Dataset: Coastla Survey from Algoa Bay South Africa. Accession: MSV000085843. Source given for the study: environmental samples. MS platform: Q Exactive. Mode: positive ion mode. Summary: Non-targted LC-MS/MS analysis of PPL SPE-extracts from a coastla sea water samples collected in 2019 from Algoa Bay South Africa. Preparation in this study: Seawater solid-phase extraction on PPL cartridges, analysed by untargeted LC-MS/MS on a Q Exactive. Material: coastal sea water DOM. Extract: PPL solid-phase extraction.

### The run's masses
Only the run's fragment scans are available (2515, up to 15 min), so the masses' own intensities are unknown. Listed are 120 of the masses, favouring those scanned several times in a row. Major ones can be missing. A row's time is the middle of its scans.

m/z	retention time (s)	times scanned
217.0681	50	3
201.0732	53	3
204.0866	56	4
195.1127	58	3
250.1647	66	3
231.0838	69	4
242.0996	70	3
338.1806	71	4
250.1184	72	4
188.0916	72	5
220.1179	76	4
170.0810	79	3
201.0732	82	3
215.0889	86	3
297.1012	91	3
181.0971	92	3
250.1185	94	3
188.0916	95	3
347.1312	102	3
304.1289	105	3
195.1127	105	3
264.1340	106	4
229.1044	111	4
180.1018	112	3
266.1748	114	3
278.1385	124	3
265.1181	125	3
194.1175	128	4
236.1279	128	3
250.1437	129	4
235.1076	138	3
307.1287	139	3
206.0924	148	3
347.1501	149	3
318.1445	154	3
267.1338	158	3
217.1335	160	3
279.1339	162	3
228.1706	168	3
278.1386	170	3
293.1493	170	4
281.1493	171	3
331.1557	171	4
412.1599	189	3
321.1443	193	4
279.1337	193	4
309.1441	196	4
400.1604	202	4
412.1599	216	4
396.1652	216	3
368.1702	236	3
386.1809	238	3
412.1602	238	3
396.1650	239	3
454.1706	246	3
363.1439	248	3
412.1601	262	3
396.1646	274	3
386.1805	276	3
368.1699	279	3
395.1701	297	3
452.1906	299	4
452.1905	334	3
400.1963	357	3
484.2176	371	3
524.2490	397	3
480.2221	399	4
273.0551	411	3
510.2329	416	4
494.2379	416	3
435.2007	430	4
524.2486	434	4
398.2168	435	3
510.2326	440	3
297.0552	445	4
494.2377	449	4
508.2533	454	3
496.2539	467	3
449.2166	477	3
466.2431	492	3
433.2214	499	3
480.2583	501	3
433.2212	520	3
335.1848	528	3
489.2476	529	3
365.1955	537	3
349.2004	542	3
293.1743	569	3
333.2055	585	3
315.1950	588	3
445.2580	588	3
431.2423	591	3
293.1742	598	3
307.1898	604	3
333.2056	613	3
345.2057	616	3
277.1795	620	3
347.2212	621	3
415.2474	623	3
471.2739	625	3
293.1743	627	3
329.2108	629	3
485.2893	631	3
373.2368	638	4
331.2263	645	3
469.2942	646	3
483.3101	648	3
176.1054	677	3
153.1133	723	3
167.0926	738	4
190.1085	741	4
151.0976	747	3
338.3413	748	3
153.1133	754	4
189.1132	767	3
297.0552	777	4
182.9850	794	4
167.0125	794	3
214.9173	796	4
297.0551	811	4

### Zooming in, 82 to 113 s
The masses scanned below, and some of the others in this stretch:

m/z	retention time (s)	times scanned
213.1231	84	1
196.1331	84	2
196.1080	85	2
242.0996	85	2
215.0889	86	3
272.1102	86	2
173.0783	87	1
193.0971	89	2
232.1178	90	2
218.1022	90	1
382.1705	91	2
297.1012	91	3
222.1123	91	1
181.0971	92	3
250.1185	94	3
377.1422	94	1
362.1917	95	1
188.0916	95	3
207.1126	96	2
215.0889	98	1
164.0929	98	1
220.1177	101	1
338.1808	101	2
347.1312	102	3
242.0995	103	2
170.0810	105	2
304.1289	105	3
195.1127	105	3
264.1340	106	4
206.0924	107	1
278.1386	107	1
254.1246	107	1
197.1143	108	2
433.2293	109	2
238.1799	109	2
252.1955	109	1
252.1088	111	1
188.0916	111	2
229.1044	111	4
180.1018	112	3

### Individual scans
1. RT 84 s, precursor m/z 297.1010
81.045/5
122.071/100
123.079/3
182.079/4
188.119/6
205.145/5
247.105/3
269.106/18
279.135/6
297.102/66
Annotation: Fragment formulas: 269.106 C11H17N4O2S+, 122.071 C6H8N3+. Composition C12H17N4O3S+; not identified further.

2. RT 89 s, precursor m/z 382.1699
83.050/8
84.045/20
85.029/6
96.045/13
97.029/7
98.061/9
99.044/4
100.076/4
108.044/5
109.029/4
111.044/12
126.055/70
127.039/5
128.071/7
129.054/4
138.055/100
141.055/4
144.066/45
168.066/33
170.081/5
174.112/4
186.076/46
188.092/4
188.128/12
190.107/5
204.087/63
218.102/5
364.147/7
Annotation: Ion C15H28NO10+, likely [M+H]+ of C15H27NO10; structure open. Class: Organooxygen compounds.

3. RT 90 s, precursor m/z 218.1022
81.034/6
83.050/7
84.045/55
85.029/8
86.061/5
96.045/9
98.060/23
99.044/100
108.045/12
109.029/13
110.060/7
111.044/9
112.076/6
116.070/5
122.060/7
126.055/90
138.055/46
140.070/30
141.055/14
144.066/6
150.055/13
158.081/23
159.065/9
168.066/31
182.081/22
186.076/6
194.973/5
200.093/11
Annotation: Composition C9H16NO5+; not identified further.

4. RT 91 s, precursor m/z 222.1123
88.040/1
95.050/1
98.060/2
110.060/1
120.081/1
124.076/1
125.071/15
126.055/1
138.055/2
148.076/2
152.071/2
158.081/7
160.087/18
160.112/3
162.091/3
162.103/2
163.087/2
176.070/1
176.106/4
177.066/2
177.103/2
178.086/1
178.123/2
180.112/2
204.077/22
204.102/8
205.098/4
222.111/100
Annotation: Precursor loses H2O to 204.102, C2H4O2 to 162.091. Low-mass fragments fit 162.103 C9H12N3+, 160.087 C9H10N3+, 138.055 C7H8NO2+, 98.060 C5H8NO+, 95.050 C6H7O+.

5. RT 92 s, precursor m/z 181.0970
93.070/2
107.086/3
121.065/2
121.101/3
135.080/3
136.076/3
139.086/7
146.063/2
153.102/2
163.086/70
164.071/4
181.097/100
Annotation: Composition C9H13N2O2+; not identified further.

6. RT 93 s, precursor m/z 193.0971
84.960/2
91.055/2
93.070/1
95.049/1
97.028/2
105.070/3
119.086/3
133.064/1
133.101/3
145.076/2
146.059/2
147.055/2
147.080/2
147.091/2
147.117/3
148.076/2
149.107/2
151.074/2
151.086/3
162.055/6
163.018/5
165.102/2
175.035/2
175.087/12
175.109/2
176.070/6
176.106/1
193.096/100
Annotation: Composition C10H13N2O2+; not identified further.

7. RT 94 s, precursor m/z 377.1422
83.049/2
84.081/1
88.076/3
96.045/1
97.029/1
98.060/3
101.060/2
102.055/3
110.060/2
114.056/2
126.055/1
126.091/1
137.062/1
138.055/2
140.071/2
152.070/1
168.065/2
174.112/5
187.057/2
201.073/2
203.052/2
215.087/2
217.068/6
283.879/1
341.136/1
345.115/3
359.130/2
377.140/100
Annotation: Formula candidates: C15H22N4NaO6+ 0.10. Low-mass fragments fit 110.060 C6H8NO+, 102.055 C4H8NO2+, 98.060 C5H8NO+, 88.076 C4H10NO+, 83.049 C5H7O+.

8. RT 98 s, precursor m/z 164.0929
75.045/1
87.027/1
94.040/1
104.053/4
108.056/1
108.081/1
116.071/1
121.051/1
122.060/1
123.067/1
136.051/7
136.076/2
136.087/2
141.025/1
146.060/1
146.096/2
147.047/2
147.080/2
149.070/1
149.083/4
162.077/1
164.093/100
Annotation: Fragment formulas: 121.051 C5H5N4+, 108.056 C5H6N3+, 94.040 C4H4N3+. Best ion formula, uncertain: C7H10N5+.

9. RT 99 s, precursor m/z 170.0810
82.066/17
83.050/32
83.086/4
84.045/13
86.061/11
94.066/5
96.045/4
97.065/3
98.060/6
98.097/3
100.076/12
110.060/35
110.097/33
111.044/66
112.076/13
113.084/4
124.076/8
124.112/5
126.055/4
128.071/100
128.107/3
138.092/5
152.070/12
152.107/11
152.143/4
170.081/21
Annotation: Composition C8H12NO3+; not identified further. May be an in-source fragment.

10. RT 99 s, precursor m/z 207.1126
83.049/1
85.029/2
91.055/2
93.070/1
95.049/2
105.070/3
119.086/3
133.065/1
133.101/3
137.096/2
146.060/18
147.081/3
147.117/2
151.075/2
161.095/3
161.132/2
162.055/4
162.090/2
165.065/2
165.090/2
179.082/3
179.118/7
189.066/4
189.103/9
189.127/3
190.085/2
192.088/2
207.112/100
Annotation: Composition C11H15N2O2+; not identified further.

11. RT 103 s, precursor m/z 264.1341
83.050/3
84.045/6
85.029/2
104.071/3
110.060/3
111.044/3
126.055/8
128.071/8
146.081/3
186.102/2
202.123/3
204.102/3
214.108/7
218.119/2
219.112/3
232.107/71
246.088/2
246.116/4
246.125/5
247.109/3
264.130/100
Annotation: Precursor loses CH4O to 232.107. Low-mass fragments fit 128.071 C6H10NO2+, 126.055 C6H8NO2+, 84.045 C4H6NO+.

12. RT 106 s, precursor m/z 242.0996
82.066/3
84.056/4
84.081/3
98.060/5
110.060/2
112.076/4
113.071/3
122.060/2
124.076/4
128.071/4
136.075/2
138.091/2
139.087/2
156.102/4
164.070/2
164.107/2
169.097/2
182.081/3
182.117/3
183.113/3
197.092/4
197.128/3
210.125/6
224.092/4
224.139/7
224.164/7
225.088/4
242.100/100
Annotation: Ion C9H17NNaO5+, likely [M+Na]+ of C9H17NO5; structure open. Class: Organooxygen compounds. Another ion of the same compound would help confirm this.

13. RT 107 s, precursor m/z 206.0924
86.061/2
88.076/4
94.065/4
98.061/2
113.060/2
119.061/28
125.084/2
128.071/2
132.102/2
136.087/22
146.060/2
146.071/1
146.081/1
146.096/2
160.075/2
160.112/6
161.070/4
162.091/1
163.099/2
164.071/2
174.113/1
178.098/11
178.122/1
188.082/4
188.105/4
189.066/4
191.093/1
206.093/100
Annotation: Fragments: 136.087 C7H10N3+, 119.061 C7H7N2+. Composition C10H12N3O2+; not identified further.

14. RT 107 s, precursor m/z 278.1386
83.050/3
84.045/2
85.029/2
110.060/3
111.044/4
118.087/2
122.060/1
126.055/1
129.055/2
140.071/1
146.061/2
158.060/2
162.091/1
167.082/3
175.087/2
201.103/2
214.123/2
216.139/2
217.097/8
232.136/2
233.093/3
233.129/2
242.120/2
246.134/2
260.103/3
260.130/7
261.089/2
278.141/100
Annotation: Best ion formula, uncertain: C15H20NO4+.

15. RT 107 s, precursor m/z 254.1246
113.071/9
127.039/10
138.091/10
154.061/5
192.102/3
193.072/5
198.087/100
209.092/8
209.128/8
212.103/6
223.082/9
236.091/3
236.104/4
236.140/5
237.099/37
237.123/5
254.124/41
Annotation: Best ion formula, uncertain: C10H16N5O3+.

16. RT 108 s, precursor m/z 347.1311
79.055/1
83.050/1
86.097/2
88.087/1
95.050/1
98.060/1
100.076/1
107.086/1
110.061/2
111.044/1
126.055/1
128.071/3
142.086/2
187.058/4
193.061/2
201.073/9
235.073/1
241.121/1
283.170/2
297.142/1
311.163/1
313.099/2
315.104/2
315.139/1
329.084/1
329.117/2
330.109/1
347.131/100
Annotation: Precursor loses C6H10O4 to 201.073. Low-mass fragments fit 128.071 C6H10NO2+, 110.061 C6H8NO+, 100.076 C5H10NO+, 86.097 C5H12N+, 83.050 C5H7O+.

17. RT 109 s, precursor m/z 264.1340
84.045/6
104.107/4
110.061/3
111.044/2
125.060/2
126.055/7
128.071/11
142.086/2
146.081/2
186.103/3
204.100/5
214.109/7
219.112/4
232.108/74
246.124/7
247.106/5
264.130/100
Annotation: Precursor loses CH4O to 232.108. Low-mass fragments fit 128.071 C6H10NO2+, 126.055 C6H8NO2+, 104.107 C5H14NO+, 84.045 C4H6NO+.

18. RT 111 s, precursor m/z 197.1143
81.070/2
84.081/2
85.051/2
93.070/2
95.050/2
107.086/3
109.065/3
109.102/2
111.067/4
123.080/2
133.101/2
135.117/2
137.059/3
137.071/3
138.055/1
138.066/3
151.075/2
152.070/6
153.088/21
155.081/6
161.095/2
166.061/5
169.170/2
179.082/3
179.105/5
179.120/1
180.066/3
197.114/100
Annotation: Ion C7H13N6O+, likely [M+H]+ of C7H12N6O; structure open.
Ranked candidates for C7H12N6O [M+H]+:
  0.13 6-morpholin-4-yl-1,3,5-triazine-2,4-diamine, Nc1nc(N)nc(N2CCOCC2)n1
  0.87 something else

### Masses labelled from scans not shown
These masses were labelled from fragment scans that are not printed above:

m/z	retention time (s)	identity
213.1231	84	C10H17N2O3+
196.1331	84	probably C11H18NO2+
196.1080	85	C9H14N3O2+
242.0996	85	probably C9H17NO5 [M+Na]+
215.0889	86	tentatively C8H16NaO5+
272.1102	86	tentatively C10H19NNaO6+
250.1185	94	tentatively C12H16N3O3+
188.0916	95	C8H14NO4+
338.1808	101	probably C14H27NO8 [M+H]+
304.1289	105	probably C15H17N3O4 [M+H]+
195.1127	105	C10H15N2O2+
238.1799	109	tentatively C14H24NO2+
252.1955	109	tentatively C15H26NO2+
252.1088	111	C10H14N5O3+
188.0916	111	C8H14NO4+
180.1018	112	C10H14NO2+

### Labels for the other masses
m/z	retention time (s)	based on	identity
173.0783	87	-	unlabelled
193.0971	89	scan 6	C10H13N2O2+
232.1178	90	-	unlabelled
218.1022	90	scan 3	C9H16NO5+
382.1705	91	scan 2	probably C15H27NO10 [M+H]+
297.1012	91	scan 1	C12H17N4O3S+
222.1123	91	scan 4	unlabelled
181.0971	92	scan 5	C9H13N2O2+
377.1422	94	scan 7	unlabelled
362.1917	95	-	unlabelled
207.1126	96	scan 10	C11H15N2O2+
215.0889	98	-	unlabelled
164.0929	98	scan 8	tentatively C7H10N5+
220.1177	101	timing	probably [M+H]+ of the molecule that gives 242.0995 (C9H17NO5)
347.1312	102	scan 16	unlabelled
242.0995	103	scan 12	probably C9H17NO5 [M+Na]+
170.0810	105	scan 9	C8H12NO3+
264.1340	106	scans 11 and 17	unlabelled
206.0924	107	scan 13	C10H12N3O2+
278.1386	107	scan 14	tentatively C15H20NO4+
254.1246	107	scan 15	tentatively C10H16N5O3+
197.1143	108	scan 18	probably C7H12N6O [M+H]+
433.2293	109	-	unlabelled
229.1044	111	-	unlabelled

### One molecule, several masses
- At 103 s, 2 masses probably come from one molecule, C9H17NO5: 242.0995 [M+Na]+ and 220.1177 [M+H]+.